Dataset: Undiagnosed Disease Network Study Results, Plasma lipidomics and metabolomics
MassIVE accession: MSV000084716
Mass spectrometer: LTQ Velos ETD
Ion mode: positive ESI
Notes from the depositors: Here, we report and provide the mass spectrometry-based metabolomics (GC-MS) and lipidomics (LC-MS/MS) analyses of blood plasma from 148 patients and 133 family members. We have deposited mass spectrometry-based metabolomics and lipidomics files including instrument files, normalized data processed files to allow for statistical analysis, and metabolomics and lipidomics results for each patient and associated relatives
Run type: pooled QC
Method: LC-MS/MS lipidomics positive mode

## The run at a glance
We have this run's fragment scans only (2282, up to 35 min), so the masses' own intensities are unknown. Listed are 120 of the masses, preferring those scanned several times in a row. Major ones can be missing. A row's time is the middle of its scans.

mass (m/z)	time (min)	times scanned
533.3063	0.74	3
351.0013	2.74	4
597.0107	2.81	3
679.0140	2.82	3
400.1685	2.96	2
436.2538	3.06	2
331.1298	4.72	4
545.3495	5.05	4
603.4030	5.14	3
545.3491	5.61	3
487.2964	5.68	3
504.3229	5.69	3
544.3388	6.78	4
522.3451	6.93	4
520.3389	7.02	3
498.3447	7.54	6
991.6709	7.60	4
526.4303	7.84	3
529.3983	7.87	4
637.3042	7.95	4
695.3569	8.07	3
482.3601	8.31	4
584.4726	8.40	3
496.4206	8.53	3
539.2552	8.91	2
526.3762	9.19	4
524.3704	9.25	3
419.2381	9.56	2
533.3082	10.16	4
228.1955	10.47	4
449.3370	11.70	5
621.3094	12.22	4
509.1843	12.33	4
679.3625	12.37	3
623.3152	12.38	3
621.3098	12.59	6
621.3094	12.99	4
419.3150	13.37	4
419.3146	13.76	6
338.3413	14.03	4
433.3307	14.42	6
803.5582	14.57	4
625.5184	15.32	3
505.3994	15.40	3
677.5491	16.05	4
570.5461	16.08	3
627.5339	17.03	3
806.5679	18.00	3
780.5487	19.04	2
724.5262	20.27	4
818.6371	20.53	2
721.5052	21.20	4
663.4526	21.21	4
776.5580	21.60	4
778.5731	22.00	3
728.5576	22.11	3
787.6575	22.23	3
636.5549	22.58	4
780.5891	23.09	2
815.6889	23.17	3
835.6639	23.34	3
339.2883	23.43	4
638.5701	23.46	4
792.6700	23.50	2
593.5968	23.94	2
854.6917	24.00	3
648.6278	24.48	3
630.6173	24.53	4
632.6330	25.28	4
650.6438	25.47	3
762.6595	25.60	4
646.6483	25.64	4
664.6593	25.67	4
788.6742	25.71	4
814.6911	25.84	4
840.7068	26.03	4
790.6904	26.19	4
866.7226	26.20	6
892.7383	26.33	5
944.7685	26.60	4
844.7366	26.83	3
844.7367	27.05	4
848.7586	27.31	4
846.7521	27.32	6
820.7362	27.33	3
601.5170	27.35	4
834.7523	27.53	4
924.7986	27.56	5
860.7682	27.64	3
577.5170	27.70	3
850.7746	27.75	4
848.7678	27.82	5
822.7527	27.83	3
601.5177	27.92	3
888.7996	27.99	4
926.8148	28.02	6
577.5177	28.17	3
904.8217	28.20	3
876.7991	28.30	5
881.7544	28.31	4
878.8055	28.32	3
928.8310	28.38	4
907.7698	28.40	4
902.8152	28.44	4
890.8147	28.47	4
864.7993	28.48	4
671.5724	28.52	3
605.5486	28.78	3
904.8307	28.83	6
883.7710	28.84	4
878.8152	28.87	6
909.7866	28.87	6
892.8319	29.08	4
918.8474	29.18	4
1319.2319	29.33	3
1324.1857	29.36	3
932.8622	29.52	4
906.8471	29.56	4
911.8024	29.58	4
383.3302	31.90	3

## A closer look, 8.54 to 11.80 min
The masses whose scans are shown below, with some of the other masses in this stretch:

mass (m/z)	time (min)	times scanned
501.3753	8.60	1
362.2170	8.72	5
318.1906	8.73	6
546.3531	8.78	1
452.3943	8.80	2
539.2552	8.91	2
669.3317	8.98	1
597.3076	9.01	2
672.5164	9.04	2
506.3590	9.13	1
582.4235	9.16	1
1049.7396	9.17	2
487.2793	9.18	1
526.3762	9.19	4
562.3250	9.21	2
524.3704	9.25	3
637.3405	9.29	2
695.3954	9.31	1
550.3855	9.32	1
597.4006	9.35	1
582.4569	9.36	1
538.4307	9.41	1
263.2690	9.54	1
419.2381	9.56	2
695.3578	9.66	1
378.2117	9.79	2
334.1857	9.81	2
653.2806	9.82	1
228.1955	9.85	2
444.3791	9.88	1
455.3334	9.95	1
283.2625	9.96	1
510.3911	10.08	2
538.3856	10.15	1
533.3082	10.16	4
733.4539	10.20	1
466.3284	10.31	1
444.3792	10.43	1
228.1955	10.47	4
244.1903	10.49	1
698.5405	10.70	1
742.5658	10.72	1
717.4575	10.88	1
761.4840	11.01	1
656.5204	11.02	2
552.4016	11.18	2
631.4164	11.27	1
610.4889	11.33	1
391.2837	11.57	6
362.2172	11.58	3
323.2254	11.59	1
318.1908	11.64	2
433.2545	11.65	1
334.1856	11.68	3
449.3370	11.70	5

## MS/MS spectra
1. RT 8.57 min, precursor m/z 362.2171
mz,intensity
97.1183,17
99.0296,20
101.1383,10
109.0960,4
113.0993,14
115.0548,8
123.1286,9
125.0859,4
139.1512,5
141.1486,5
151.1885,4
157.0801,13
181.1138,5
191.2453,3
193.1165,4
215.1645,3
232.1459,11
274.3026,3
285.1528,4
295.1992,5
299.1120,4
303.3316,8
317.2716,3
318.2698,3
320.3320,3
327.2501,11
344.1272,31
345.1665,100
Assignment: Composition C17H32NO7+; not identified further. A better scan would help confirm this.

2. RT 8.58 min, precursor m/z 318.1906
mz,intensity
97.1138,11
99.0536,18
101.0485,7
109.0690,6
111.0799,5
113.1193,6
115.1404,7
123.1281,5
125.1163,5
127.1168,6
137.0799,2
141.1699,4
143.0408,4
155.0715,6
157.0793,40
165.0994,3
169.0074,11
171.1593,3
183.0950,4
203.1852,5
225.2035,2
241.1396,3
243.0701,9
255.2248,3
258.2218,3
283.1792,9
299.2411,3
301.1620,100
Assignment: Tentative composition C15H28NO6+. A better scan would help confirm this.

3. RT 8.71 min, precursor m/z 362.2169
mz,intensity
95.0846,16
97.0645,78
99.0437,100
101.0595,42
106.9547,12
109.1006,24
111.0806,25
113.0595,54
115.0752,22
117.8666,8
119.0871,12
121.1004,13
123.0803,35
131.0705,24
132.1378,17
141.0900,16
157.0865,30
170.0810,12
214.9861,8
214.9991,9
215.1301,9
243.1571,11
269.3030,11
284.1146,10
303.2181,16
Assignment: Ion C17H32NO7+, likely [M+NH4]+ of C17H28O7; structure open.
Annotated peaks: 95.0846 C7H11+; 97.0645 C6H9O+; 99.0437 C5H7O2+; 101.0595 C5H9O2+; 109.1006 C8H13+; 111.0806 C7H11O+; 113.0595 C6H9O2+; 115.0752 C6H11O2+; 121.1004 C9H13+; 123.0803 C8H11O+; 131.0705 C6H11O3+; 141.0900 C8H13O2+; 157.0865 C8H13O3+; 170.0810 C8H12NO3+

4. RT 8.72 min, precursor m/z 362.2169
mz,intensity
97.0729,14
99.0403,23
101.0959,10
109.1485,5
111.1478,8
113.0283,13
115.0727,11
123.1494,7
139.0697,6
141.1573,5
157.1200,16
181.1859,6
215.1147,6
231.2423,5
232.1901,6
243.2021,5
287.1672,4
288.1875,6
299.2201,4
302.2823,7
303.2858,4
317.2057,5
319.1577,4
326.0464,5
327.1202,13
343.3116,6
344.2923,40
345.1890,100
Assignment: Composition C17H32NO7+; not identified further. A better scan would help confirm this.

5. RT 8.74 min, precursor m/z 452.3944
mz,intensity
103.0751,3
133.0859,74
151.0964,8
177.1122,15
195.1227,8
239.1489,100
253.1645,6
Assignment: Tentatively CCCCCCCCCCCCCCOCCOCCOCCOCCOCCO or a related isomer (C24H50O6, [M+NH4]+). Likely class: Organooxygen compounds.
Chance of each structure for C24H50O6 [M+NH4]+: CCCCCCCCCCCCCCOCCOCCOCCOCCOCCO 0.43; CCCCCCCCCCCCC(C)OCCOCCOCCOCCOCCO (in silico) 0.05; none of these 0.52
Annotated peaks: 151.0964 C6H15O4+; 195.1227 C8H19O5+; 239.1489 C10H23O6+; 253.1645 C11H25O6+

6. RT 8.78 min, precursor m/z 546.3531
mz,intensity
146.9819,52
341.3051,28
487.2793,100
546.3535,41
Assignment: Probably LPC 18:0, C26H54NO7P, as [M+Na]+.
Annotated peaks: 146.9819 C2H5NaO4P+; 341.3051 C21H41O3+; 487.2793 C23H45NaO7P+ (C3H9N lost); 546.3535 C26H54NNaO7P+ precursor

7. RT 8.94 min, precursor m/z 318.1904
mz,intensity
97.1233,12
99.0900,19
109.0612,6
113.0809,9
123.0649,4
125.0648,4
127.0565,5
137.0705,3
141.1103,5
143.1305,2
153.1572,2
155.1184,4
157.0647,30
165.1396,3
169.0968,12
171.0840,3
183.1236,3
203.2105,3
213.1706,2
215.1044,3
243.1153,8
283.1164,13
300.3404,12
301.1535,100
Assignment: Composition C15H28NO6+; not identified further. A better scan would help confirm this.

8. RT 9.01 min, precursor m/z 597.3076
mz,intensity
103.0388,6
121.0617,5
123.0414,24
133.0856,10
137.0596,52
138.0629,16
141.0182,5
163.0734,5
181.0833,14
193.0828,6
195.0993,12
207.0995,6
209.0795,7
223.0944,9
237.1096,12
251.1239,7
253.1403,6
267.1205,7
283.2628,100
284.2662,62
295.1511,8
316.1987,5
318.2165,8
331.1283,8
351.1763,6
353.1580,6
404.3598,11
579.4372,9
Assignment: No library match. Formula: undetermined. Small ions: 141.0182 C6H5O4+, 133.0856 C6H13O3+, 103.0388 C4H7O3+.

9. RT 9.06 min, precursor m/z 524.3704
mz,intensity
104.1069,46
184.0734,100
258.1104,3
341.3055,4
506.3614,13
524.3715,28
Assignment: Fragments are those of a lysophosphatidylcholine. Mass fits LPC 18:0, C26H54NO7P, as [M+H]+.
Annotated peaks: 104.1069 C5H14NO+; 184.0734 C5H15NO4P+; 506.3614 C26H53NO6P+ (H2O lost); 524.3715 C26H55NO7P+ precursor

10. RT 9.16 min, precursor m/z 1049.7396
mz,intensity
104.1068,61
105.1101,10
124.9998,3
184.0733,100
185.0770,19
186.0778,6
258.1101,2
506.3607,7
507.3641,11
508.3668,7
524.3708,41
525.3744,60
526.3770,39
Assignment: Tentative composition C52H109N2O14P2+. What was isolated is the M+2 isotope of that ion.

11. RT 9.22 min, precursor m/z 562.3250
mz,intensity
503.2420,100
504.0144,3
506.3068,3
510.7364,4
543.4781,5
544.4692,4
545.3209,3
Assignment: Appears at about the same time as scan 9, and the two masses fit one molecule, C26H54NO7P, as [M+H]+ there and [M+K]+ here. That would make the ion C26H54KNO7P+.

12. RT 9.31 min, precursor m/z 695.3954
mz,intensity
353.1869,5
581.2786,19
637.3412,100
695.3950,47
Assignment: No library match. Candidate ion formulas, none certain: C32H59N2O14+ 0.29.

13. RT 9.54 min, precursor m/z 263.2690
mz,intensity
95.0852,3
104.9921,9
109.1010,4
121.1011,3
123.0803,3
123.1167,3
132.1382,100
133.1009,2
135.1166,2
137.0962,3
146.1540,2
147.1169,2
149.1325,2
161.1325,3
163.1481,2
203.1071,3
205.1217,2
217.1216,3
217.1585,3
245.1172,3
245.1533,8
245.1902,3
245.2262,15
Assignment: Tentative composition C14H35N2O2+.
Annotated peaks: 132.1382 C7H18NO+

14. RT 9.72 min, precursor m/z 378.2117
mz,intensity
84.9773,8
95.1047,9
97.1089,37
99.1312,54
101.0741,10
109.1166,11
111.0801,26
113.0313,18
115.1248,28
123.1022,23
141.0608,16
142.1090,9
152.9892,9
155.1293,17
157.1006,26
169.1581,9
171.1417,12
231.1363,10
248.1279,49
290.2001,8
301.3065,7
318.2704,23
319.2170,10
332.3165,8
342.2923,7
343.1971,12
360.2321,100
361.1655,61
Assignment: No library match. Formula: undetermined. Small ions: 157.1006 C12H13+, 155.1293 C7H15N4+.

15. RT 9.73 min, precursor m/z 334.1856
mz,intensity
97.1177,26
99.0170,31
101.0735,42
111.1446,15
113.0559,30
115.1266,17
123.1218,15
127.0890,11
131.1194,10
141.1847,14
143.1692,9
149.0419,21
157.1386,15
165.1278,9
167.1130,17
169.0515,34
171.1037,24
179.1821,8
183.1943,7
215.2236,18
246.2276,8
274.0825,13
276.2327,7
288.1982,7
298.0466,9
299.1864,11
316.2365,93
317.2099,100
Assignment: Composition C15H28NO7+; not identified further. A better scan would help confirm this.

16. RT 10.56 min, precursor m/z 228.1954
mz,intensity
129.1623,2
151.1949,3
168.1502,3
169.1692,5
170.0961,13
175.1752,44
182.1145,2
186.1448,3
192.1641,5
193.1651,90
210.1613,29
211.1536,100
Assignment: Tentative composition C13H26NO2+. A better scan would help confirm this. Some main peaks are unassigned, so the spectrum may be mixed.

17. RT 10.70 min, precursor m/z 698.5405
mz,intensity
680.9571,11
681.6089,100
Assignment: Likely inorganic or metal-containing ion.

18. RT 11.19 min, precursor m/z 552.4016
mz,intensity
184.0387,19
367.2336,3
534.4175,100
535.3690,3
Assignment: Composition C28H59NO7P+; not identified further. A better scan would help confirm this. Some main peaks are unassigned, so the spectrum may be mixed.

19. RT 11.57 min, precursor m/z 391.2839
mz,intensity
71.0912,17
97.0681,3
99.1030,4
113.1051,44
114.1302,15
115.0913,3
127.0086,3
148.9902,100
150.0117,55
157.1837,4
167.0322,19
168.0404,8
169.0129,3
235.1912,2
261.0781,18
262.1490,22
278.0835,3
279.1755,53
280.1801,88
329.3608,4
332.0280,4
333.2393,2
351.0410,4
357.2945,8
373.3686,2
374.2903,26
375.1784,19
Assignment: Tentative composition C24H39O4+. A better scan would help confirm this. Some main peaks are unassigned, so the spectrum may be mixed.

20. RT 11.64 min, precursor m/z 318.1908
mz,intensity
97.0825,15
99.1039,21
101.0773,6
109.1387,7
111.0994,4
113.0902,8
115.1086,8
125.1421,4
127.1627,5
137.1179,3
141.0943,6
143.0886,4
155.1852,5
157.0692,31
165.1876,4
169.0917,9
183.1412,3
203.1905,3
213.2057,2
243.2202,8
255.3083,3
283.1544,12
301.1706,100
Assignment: Composition C15H28NO6+; not identified further. A better scan would help confirm this. Some main peaks are unassigned, so the spectrum may be mixed.

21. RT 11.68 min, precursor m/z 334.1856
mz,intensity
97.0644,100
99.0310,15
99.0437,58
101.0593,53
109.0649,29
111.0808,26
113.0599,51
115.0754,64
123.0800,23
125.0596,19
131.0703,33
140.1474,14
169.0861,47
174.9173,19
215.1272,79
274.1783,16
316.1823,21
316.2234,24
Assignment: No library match. Candidate ion formulas, none certain: C15H28NO7+ 0.85. Under C15H28NO7+: assigned ions: 215.1272 C11H19O4+, 169.0861 C9H13O3+, 131.0703 C6H11O3+, 125.0596 C7H9O2+, 123.0800 C8H11O+, 115.0754 C6H11O2+, 113.0599 C6H9O2+, 111.0808 C7H11O+, 109.0649 C7H9O+, 101.0593 C5H9O2+, 99.0437 C5H7O2+, 97.0644 C6H9O+.

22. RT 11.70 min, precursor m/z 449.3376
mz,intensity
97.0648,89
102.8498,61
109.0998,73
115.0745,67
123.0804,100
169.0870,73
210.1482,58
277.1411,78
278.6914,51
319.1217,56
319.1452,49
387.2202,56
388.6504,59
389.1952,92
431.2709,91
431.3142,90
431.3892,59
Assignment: Tentative composition C26H45N2O4+. A better scan would help confirm this.

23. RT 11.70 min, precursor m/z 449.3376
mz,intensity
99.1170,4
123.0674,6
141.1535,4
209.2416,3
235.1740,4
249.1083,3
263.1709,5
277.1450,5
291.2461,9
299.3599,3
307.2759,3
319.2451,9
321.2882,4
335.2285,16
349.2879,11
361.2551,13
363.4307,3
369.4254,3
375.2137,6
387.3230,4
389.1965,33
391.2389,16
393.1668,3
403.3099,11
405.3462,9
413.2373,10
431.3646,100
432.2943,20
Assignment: Tentative composition C26H45N2O4+. A better scan would help confirm this.

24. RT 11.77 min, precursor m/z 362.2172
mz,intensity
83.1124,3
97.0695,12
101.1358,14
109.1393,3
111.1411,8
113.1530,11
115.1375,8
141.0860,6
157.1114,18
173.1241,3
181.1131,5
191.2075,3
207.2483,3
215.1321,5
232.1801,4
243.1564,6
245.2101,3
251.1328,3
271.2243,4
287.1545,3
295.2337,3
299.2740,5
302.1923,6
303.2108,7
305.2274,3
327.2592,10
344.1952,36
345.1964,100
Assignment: Composition C17H32NO7+; not identified further. A better scan would help confirm this.

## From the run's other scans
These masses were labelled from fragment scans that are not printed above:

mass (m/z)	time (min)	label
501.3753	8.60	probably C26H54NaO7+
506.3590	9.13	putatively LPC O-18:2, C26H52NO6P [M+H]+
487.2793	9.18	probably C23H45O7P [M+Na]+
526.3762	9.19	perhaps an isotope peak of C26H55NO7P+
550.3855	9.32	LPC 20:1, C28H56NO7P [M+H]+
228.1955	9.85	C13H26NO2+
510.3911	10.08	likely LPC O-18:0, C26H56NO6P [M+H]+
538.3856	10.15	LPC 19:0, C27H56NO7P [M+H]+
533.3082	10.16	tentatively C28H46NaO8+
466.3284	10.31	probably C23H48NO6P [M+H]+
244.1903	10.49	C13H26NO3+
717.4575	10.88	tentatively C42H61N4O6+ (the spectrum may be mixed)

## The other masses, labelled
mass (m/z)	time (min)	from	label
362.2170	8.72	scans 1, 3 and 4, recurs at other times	probably C17H28O7 [M+NH4]+ (perhaps background, or a peak's tail)
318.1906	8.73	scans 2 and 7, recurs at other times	tentatively C15H28NO6+ (perhaps background, or a peak's tail)
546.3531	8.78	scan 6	likely LPC 18:0, C26H54NO7P [M+Na]+
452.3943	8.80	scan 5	tentatively CCCCCCCCCCCCCCOCCOCCOCCOCCOCCO or an isomer, C24H50O6 [M+NH4]+, usually a lab contaminant
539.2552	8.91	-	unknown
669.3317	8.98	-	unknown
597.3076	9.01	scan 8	unknown
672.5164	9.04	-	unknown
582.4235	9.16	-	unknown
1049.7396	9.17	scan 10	perhaps an isotope peak of C52H109N2O14P2+
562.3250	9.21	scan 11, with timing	probably [M+K]+ of the molecule that gives 524.3704 (LPC 18:0)
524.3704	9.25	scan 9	LPC 18:0, C26H54NO7P [M+H]+
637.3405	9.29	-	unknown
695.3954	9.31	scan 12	unknown
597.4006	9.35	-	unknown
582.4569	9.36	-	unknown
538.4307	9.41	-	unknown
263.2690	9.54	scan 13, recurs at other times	tentatively C14H35N2O2+ (perhaps background, or a peak's tail)
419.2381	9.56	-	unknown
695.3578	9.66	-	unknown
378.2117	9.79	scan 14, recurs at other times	unknown (perhaps background, or a peak's tail)
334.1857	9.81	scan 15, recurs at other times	probably C15H28NO7+ (perhaps background, or a peak's tail)
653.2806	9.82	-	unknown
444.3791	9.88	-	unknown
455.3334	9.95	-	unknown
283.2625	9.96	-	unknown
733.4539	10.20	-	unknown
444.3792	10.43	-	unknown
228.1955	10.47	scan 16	tentatively C13H26NO2+ (the spectrum may be mixed)
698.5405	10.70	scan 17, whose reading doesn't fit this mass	unknown
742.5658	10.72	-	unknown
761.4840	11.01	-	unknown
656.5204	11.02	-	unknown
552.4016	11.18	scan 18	probably C28H59NO7P+ (the spectrum may be mixed)
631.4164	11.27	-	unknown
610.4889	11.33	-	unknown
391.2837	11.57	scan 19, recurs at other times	tentatively C24H39O4+ (the spectrum may be mixed) (perhaps background, or a peak's tail)
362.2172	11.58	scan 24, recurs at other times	probably C17H32NO7+ (perhaps background, or a peak's tail)
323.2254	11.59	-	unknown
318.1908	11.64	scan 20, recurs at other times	probably C15H28NO6+ (the spectrum may be mixed) (perhaps background, or a peak's tail)
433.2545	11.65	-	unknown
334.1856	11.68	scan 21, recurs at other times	unknown (perhaps background, or a peak's tail)
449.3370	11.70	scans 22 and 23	tentatively C26H45N2O4+

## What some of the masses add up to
- At 9.25 min, 2 masses probably come from one molecule, LPC 18:0 (C26H54NO7P): 524.3704 [M+H]+ and 562.3250 [M+K]+.